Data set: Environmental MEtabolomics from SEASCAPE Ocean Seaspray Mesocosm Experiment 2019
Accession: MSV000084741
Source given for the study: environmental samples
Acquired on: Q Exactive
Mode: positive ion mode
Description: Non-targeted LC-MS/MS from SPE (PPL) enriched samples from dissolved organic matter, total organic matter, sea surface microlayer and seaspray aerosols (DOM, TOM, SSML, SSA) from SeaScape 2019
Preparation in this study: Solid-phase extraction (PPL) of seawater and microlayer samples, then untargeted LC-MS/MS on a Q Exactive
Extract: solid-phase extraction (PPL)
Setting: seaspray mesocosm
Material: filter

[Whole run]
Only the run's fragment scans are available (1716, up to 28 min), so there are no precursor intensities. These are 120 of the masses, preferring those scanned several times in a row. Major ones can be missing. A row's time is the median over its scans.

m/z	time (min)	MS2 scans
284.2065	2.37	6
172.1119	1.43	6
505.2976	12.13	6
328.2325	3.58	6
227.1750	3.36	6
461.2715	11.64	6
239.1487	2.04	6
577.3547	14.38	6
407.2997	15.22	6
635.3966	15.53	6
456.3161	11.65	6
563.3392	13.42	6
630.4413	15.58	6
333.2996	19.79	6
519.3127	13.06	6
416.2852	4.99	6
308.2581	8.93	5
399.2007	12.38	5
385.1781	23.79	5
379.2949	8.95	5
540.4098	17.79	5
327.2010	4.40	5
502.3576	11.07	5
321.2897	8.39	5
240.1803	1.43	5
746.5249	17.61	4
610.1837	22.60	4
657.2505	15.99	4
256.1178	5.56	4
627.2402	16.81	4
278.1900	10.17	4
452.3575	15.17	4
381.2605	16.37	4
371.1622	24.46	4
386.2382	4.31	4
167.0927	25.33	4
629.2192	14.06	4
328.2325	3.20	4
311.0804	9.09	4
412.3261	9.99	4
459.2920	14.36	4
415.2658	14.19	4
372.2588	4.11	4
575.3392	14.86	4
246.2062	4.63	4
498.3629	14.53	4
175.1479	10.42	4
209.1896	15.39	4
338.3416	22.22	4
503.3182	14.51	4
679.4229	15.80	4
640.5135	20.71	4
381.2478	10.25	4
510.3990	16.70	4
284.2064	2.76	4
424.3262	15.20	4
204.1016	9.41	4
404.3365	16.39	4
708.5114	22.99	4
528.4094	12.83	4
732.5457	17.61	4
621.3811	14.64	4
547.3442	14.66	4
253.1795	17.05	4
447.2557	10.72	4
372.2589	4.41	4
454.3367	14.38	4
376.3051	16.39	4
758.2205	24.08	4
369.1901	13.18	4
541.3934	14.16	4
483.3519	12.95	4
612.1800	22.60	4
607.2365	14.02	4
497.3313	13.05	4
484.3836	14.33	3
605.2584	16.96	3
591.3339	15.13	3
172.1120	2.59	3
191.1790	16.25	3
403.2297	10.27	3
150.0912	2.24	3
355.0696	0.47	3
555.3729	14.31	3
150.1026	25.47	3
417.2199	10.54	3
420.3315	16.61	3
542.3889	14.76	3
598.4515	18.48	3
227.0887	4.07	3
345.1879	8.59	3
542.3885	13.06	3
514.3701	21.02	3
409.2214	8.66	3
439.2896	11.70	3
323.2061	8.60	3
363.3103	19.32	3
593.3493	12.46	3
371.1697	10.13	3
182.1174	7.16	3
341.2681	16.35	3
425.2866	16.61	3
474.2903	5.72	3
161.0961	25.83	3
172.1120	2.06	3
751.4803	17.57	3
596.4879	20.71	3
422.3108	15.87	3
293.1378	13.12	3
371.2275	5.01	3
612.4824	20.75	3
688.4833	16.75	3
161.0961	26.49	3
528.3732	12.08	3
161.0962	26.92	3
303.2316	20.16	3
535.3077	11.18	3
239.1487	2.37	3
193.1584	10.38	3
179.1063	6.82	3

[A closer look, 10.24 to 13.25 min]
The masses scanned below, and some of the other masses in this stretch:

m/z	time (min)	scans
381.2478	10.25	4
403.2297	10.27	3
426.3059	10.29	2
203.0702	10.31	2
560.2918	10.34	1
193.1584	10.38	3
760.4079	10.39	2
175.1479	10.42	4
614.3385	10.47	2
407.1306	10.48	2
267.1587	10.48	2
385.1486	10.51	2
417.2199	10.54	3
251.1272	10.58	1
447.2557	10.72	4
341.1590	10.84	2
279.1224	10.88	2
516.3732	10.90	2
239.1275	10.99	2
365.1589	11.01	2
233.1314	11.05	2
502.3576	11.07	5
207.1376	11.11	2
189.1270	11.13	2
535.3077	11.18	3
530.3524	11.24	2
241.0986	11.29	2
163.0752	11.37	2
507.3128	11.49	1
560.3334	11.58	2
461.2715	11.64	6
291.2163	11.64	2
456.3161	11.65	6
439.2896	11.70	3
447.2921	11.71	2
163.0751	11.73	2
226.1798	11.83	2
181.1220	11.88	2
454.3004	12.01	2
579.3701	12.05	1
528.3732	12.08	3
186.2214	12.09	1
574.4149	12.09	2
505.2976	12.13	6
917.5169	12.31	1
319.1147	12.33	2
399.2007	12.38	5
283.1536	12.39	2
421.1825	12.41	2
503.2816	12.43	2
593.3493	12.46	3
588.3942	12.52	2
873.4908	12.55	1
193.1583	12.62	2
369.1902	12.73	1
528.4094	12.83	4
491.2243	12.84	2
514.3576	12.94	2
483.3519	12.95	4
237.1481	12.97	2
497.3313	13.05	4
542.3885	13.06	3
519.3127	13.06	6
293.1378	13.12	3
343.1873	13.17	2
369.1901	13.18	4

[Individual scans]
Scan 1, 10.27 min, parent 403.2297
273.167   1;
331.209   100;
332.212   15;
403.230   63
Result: Ion C18H36NaO8+, likely [M+Na]+ of C18H36O8; structure open. Confidence 0.85.
Fragment ions: 331.209 C15H32NaO6+ loss of C3H4O2; 403.230 C18H36NaO8+ precursor

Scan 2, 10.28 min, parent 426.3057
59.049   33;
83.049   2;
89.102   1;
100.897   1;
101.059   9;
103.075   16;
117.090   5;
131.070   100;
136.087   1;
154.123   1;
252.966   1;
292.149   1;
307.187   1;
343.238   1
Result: Best ion formula, uncertain: C20H44NO8+. Confidence 0.67.
Fragment ions: 59.049 C3H7O+; 101.059 C5H9O2+; 103.075 C5H11O2+; 117.090 C6H13O2+; 131.070 C6H11O3+

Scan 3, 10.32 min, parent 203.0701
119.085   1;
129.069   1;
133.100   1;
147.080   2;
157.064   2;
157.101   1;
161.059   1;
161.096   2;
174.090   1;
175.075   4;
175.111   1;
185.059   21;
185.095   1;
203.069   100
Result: Ion C12H11O3+, likely [M+H]+ of C12H10O3; structure open. Confidence 0.76.
Fragment ions: 147.080 C10H11O+ loss of C2O2; 157.064 C11H9O+ loss of CH2O2; 175.075 C11H11O2+ loss of CO; 185.059 C12H9O2+ loss of H2O; 203.069 C12H11O3+ precursor

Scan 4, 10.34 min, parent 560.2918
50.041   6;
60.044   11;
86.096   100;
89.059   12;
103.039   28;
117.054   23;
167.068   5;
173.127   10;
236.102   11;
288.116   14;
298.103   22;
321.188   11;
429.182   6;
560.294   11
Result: Best ion formula, uncertain: C24H42N5O10+. The call may need more than this one scan. Confidence 0.65.
Fragment ions: 60.044 C2H6NO+; 86.096 C5H12N+; 89.059 C4H9O2+; 103.039 C4H7O3+; 117.054 C5H9O3+; 236.102 C11H14N3O3+; 298.103 C12H16N3O6+; 560.294 C24H42N5O10+ precursor

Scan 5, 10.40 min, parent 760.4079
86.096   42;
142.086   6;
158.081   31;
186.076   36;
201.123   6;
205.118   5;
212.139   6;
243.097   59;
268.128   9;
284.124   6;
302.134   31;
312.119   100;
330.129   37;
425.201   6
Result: Best ion formula, uncertain: C33H58N7O13+. Confidence 0.77.
Fragment ions: 86.096 C5H12N+; 142.086 C7H12NO2+; 158.081 C7H12NO3+; 186.076 C8H12NO4+; 201.123 C9H17N2O3+; 205.118 C8H17N2O4+; 212.139 C10H18N3O2+; 243.097 C10H15N2O5+; 268.128 C12H18N3O4+; 284.124 C12H18N3O5+; 302.134 C12H20N3O6+; 312.119 C13H18N3O6+; 330.129 C13H20N3O7+

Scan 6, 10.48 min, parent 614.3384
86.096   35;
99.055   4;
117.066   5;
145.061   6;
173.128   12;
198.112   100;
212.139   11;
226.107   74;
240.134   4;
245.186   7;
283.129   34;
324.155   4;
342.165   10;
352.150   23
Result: Best ion formula, uncertain: C28H48N5O10+. Confidence 0.69.
Fragment ions: 86.096 C5H12N+; 117.066 C4H9N2O2+; 145.061 C5H9N2O3+; 173.128 C8H17N2O2+; 198.112 C10H16NO3+; 212.139 C10H18N3O2+; 226.107 C11H16NO4+; 240.134 C11H18N3O3+; 245.186 C12H25N2O3+; 283.129 C13H19N2O5+; 342.165 C15H24N3O6+; 352.150 C16H22N3O6+

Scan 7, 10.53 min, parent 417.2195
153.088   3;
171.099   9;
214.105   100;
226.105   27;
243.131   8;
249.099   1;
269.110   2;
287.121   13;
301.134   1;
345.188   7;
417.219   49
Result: Best ion formula, uncertain: C17H34N2NaO8+. Confidence 0.61.
Fragment ions: 171.099 C7H16NaO3+; 214.105 C8H17NNaO4+; 226.105 C9H17NNaO4+; 243.131 C9H20N2NaO4+; 287.121 C10H20N2NaO6+; 345.188 C15H30NaO7+ loss of C2H4N2O; 417.219 C17H34N2NaO8+ precursor

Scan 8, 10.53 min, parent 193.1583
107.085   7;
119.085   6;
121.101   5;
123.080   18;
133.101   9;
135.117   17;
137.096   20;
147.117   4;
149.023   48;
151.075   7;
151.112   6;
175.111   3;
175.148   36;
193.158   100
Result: Ion C13H21O+, likely [M+H]+ of C13H20O; structure open. Confidence 0.78.
Structure candidates for C13H20O [M+H]+, most likely first: beta-ionone, CC(=O)C=CC1=C(C)CCCC1(C)C 25%; none of these 75%
Fragment ions: 107.085 C8H11+ loss of C5H10O; 119.085 C9H11+ loss of C4H10O; 121.101 C9H13+ loss of C4H8O; 123.080 C8H11O+ loss of C5H10; 133.101 C10H13+ loss of C3H8O; 135.117 C10H15+ loss of C3H6O; 137.096 C9H13O+ loss of C4H8; 147.117 C11H15+ loss of C2H6O; 151.112 C10H15O+ loss of C3H6; 175.148 C13H19+ loss of H2O; 193.158 C13H21O+ precursor

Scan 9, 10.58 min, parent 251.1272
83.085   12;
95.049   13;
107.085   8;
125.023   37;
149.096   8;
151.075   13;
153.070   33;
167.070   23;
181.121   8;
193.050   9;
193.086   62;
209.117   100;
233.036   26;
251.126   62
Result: Ion C14H19O4+, likely [M+H]+ of C14H18O4; structure open. Confidence 0.84.
Fragment ions: 83.085 C6H11+; 95.049 C6H7O+; 107.085 C8H11+; 125.023 C6H5O3+; 149.096 C10H13O+; 151.075 C9H11O2+; 153.070 C12H9+; 167.070 C9H11O3+ loss of C5H8O; 181.121 C11H17O2+ loss of C3H2O2; 193.050 C10H9O4+ loss of C4H10; 193.086 C11H13O3+ loss of C3H6O; 209.117 C12H17O3+ loss of C2H2O; 251.126 C14H19O4+ precursor

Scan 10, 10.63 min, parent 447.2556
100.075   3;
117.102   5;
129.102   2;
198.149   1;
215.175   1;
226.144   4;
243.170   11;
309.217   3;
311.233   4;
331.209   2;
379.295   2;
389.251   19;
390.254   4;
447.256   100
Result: Ion C20H40NaO9+, likely [M+Na]+ of C20H40O9; structure open.

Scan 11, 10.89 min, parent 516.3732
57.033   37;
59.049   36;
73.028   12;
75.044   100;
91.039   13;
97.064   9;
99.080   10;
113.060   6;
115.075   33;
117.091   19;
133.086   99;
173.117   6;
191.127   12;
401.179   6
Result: Ion C24H54NO10+, likely [M+NH4]+ of C24H50O10; structure open. Confidence 0.86.
Fragment ions: 57.033 C3H5O+; 59.049 C3H7O+; 73.028 C3H5O2+; 75.044 C3H7O2+; 91.039 C3H7O3+; 97.064 C6H9O+; 99.080 C6H11O+; 113.060 C6H9O2+; 115.075 C6H11O2+; 117.091 C6H13O2+; 133.086 C6H13O3+; 173.117 C9H17O3+; 191.127 C9H19O4+

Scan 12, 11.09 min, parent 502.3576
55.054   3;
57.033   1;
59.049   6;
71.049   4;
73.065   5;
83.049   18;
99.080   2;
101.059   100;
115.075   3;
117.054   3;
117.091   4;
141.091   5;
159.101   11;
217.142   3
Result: Best ion formula, uncertain: C23H52NO10+. Confidence 0.72.
Fragment ions: 59.049 C3H7O+; 73.065 C4H9O+; 83.049 C5H7O+; 101.059 C5H9O2+; 117.091 C6H13O2+; 141.091 C8H13O2+; 159.101 C8H15O3+

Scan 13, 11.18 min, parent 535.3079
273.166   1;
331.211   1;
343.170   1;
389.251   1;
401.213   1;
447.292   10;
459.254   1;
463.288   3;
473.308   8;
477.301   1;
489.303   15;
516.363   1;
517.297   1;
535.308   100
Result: Best ion formula, uncertain: C24H48NaO11+. Confidence 0.68.
Fragment ions: 273.166 C12H26NaO5+; 331.211 C17H31O6+; 389.251 C18H38NaO7+; 401.213 C18H34NaO8+; 447.292 C21H44NaO8+ loss of C3H4O3; 463.288 C21H44NaO9+ loss of C3H4O2; 473.308 C23H46NaO8+ loss of CH2O3; 477.301 C22H46NaO9+ loss of C2H2O2; 489.303 C23H46NaO9+ loss of CH2O2; 517.297 C24H46NaO10+ loss of H2O; 535.308 C24H48NaO11+ precursor

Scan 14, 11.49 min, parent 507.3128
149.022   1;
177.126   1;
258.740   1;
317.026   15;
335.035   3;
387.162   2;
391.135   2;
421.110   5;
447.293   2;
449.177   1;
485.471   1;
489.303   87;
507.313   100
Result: Best ion formula, uncertain: C23H48NaO10+. This ion alone may not settle the call. Confidence 0.64.
Fragment ions: 489.303 C23H46NaO9+ loss of H2O; 507.313 C23H48NaO10+ precursor

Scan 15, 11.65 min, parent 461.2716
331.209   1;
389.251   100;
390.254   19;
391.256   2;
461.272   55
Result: Ion C21H42NaO9+, likely [M+Na]+ of C21H42O9; structure open. Confidence 0.78.
Structure candidates for C21H42O9 [M+Na]+, most likely first: CC(O)COC(C)COC(C)COC(C)COC(C)COC(C)COCCC(=O)O 24%; CC(O)COC(C)COC(C)COC(C)COC(C)COC(C)COC(C)C(=O)O (in silico) 11%; none of these 65%
Fragment ions: 389.251 C18H38NaO7+ loss of C3H4O2; 461.272 C21H42NaO9+ precursor

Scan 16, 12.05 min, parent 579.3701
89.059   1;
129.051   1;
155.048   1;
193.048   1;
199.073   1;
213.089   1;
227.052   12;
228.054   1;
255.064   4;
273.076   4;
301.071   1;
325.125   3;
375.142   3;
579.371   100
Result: Composition C27H56NaO11+; not identified further. This ion alone may not settle the call.

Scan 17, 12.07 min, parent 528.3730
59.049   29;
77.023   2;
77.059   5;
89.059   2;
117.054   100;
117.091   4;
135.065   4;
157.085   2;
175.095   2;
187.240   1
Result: Ion C25H54NO10+, likely [M+NH4]+ of C25H50O10; structure open. Confidence 0.89.
Fragment ions: 59.049 C3H7O+; 77.059 C3H9O2+; 117.054 C5H9O3+; 135.065 C5H11O4+

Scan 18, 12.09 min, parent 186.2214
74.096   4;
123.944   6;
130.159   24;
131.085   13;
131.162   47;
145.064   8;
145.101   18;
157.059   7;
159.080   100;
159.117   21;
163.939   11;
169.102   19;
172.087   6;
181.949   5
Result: Composition C12H28N+; not identified further. Some main peaks are unassigned, so the spectrum may be mixed.

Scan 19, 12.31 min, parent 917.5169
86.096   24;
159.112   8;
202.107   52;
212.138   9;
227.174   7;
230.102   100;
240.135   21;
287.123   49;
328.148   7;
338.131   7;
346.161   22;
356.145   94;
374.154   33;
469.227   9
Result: Fragments with one fitting formula: 159.112 C7H15N2O2+, 86.096 C5H12N+. No formula scored well. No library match.

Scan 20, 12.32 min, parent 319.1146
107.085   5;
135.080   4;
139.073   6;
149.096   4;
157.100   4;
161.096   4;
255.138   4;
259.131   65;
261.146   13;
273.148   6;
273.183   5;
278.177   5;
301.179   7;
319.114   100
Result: Best ion formula, uncertain: C15H20NaO6+. A better scan would help confirm this. Confidence 0.81.
Fragment ions: 107.085 C8H11+; 135.080 C9H11O+; 139.073 C6H12NaO2+; 149.096 C10H13O+; 157.100 C12H13+; 161.096 C11H13O+; 319.114 C15H20NaO6+ precursor

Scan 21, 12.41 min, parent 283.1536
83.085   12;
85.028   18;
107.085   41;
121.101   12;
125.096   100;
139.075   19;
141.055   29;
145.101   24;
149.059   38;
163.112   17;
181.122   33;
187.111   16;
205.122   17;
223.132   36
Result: Ion C15H23O5+, likely [M+H]+ of C15H22O5; structure open. Confidence 0.87.
Fragment ions: 83.085 C6H11+; 85.028 C4H5O2+; 107.085 C8H11+; 121.101 C9H13+; 125.096 C8H13O+; 139.075 C8H11O2+; 141.055 C7H9O3+; 145.101 C11H13+; 149.059 C9H9O2+; 163.112 C11H15O+; 181.122 C11H17O2+; 187.111 C13H15O+; 205.122 C13H17O2+ loss of C2H6O3; 223.132 C13H19O3+ loss of C2H4O2

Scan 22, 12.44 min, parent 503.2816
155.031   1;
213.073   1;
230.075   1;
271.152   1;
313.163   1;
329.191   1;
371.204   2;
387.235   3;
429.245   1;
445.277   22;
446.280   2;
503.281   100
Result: Best ion formula, uncertain: C23H44NaO10+. Confidence 0.69.
Fragment ions: 155.031 C5H8NaO4+; 213.073 C8H14NaO5+; 371.204 C17H32NaO7+; 387.235 C18H36NaO7+; 429.245 C20H38NaO8+ loss of C3H6O2; 445.277 C21H42NaO8+ loss of C2H2O2; 503.281 C23H44NaO10+ precursor

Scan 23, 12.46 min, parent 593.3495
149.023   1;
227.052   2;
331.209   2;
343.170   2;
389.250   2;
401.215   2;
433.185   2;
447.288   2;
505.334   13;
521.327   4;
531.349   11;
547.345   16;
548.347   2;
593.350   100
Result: Ion C27H54NaO12+, likely [M+Na]+ of C27H54O12; structure open. Confidence 0.71.
Fragment ions: 149.023 C8H5O3+; 331.209 C15H32NaO6+; 389.250 C18H38NaO7+; 401.215 C18H34NaO8+; 505.334 C24H50NaO9+ loss of C3H4O3; 521.327 C24H50NaO10+ loss of C3H4O2; 531.349 C26H52NaO9+ loss of CH2O3; 547.345 C26H52NaO10+ loss of CH2O2; 593.350 C27H54NaO12+ precursor

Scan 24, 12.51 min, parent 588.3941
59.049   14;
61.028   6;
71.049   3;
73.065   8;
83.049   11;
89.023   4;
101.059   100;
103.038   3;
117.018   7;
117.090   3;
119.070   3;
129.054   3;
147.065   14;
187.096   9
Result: Appears at about the same time as scan 23, and the two masses fit one molecule, C27H54O12, as [M+Na]+ there and [M+NH4]+ here. The ion is then C27H58NO12+.
Fragment ions: 59.049 C3H7O+; 61.028 C2H5O2+; 73.065 C4H9O+; 83.049 C5H7O+; 101.059 C5H9O2+; 117.018 C4H5O4+; 147.065 C6H11O4+; 187.096 C9H15O4+

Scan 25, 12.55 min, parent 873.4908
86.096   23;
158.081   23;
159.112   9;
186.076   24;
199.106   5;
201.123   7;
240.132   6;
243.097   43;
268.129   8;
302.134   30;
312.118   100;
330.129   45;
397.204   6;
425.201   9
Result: Best ion formula, uncertain: C39H69N8O14+. Confidence 0.56.
Fragment ions: 86.096 C5H12N+; 158.081 C7H12NO3+; 159.112 C7H15N2O2+; 186.076 C8H12NO4+; 201.123 C9H17N2O3+; 243.097 C10H15N2O5+; 268.129 C12H18N3O4+; 302.134 C12H20N3O6+; 312.118 C13H18N3O6+; 330.129 C13H20N3O7+; 397.204 C13H29N6O8+

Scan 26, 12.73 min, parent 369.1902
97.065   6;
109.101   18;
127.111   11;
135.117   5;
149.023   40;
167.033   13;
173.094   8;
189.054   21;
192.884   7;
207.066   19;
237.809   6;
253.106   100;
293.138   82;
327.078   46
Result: Ion C19H29O7+, likely [M+H]+ of C19H28O7; structure open. Confidence 0.81.
Fragment ions: 97.065 C6H9O+; 109.101 C8H13+; 127.111 C8H15O+; 135.117 C10H15+; 149.023 C8H5O3+; 167.033 C8H7O4+; 189.054 C11H9O3+; 253.106 C13H17O5+; 293.138 C16H21O5+ loss of C3H8O2

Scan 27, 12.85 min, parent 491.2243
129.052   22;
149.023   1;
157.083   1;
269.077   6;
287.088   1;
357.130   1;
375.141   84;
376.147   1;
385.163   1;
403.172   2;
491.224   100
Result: Best ion formula, uncertain: C24H36NaO9+. Confidence 0.89.
Fragment ions: 129.052 C4H10NaO3+; 269.077 C14H14NaO4+; 375.141 C18H24NaO7+; 491.224 C24H36NaO9+ precursor

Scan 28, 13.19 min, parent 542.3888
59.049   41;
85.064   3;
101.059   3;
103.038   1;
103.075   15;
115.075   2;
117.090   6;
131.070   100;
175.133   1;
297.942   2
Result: Ion C26H56NO10+, likely [M+NH4]+ of C26H52O10; structure open. Confidence 0.86.
Fragment ions: 59.049 C3H7O+; 103.075 C5H11O2+; 117.090 C6H13O2+; 131.070 C6H11O3+

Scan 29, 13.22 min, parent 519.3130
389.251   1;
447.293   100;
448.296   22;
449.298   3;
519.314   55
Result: Ion C24H48NaO10+, likely [M+Na]+ of C24H48O10; structure open. Confidence 0.85.
Structure candidates for C24H48O10 [M+Na]+, most likely first: CC(O)COC(C)COC(C)COC(C)COC(C)COC(C)COC(C)COCCC(=O)O 22%; CC(O)COC(C)COC(C)COC(C)COC(C)COC(C)COC(C)COC(C)C(=O)O (in silico) 4%; CCCCCCCOCCOCCOCCOCCOCCOCCOCCOCCC(=O)O 3%; CC(CO)OCC(C)OCC(C)OCC(C)OCC(C)OCC(C)OCC(C)OCCC(=O)O (in silico) 3%; none of these 68%
Fragment ions: 447.293 C21H44NaO8+ loss of C3H4O2; 519.314 C24H48NaO10+ precursor

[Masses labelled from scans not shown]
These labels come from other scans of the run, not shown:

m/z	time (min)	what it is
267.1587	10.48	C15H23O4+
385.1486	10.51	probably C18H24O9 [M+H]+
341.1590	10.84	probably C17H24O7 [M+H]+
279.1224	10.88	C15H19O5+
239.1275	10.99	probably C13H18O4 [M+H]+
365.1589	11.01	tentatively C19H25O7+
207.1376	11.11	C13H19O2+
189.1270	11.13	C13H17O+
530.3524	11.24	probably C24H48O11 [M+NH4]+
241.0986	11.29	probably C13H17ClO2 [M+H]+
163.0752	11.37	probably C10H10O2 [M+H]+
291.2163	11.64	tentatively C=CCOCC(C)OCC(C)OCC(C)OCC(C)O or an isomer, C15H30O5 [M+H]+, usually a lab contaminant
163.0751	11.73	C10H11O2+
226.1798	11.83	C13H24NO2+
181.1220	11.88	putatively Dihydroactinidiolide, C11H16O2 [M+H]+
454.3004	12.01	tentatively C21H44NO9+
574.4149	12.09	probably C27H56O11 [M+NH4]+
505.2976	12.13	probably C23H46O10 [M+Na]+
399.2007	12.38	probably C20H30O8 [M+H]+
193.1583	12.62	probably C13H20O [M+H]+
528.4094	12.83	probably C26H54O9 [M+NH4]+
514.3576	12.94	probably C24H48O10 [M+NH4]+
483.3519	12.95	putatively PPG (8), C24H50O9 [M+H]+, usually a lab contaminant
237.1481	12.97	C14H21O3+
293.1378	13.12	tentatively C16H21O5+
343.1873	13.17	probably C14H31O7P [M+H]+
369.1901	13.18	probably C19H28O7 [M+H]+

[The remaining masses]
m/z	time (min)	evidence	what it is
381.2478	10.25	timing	probably [M+H]+ of the molecule that gives 403.2297 (C18H36O8)
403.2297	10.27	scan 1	probably C18H36O8 [M+Na]+
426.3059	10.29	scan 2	tentatively C20H44NO8+
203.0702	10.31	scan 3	probably C12H10O3 [M+H]+
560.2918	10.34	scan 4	tentatively C24H42N5O10+
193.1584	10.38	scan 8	probably C13H20O [M+H]+
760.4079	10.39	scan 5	tentatively C33H58N7O13+
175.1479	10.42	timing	probably [M+H-H2O]+ of the molecule that gives 193.1584 (C13H20O)
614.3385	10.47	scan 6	tentatively C28H48N5O10+
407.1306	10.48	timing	probably [M+Na]+ of the molecule that gives 385.1486 (C18H24O9)
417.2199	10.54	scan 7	tentatively C17H34N2NaO8+
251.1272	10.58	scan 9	probably C14H18O4 [M+H]+
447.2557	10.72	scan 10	probably C20H40O9 [M+Na]+
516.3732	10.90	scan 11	probably C24H50O10 [M+NH4]+
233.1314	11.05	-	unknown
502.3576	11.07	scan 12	tentatively C23H52NO10+
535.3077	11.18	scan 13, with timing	probably [M+Na]+ of the molecule that gives 530.3524 (C24H48O11)
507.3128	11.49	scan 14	tentatively C23H48NaO10+
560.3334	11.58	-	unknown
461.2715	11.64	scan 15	probably C21H42O9 [M+Na]+
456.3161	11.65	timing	probably [M+NH4]+ of the molecule that gives 461.2715 (C21H42O9)
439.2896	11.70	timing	probably [M+H]+ of the molecule that gives 461.2715 (C21H42O9)
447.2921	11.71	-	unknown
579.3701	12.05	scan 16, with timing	probably [M+Na]+ of the molecule that gives 574.4149 (C27H56O11)
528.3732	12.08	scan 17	probably C25H50O10 [M+NH4]+
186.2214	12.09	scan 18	probably C12H28N+ (the spectrum may be mixed)
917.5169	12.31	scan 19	unknown
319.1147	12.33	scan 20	tentatively C15H20NaO6+
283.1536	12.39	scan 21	probably C15H22O5 [M+H]+
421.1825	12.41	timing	probably [M+Na]+ of the molecule that gives 399.2007 (C20H30O8)
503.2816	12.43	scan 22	tentatively C23H44NaO10+
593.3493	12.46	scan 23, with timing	probably [M+Na]+ of the molecule that gives 588.3942 (C27H54O12)
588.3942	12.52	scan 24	probably C27H54O12 [M+NH4]+
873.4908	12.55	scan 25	tentatively C39H69N8O14+
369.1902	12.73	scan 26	probably C19H28O7 [M+H]+
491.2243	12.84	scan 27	tentatively C24H36NaO9+
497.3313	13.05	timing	probably [M+H]+ of the molecule that gives 519.3127 (C24H48O10)
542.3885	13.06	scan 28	probably C26H52O10 [M+NH4]+
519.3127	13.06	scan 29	probably C24H48O10 [M+Na]+

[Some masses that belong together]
- At 10.27 min, 2 masses probably come from one molecule, C18H36O8: 403.2297 [M+Na]+ and 381.2478 [M+H]+.
- At 10.38 min, 2 masses probably come from one molecule, C13H20O: 193.1584 [M+H]+ and 175.1479 [M+H-H2O]+.
- At 10.51 min, 2 masses probably come from one molecule, C18H24O9: 385.1486 [M+H]+ and 407.1306 [M+Na]+.
- At 11.24 min, 2 masses probably come from one molecule, C24H48O11: 530.3524 [M+NH4]+ and 535.3077 [M+Na]+.
- At 11.64 min, 3 masses probably come from one molecule, C21H42O9: 461.2715 [M+Na]+, 439.2896 [M+H]+ and 456.3161 [M+NH4]+.
- At 12.09 min, 2 masses probably come from one molecule, C27H56O11: 574.4149 [M+NH4]+ and 579.3701 [M+Na]+.
- At 12.38 min, 2 masses probably come from one molecule, C20H30O8: 399.2007 [M+H]+ and 421.1825 [M+Na]+.
- At 12.52 min, 2 masses probably come from one molecule, C27H54O12: 588.3942 [M+NH4]+ and 593.3493 [M+Na]+.
- At 13.06 min, 2 masses probably come from one molecule, C24H48O10: 519.3127 [M+Na]+ and 497.3313 [M+H]+.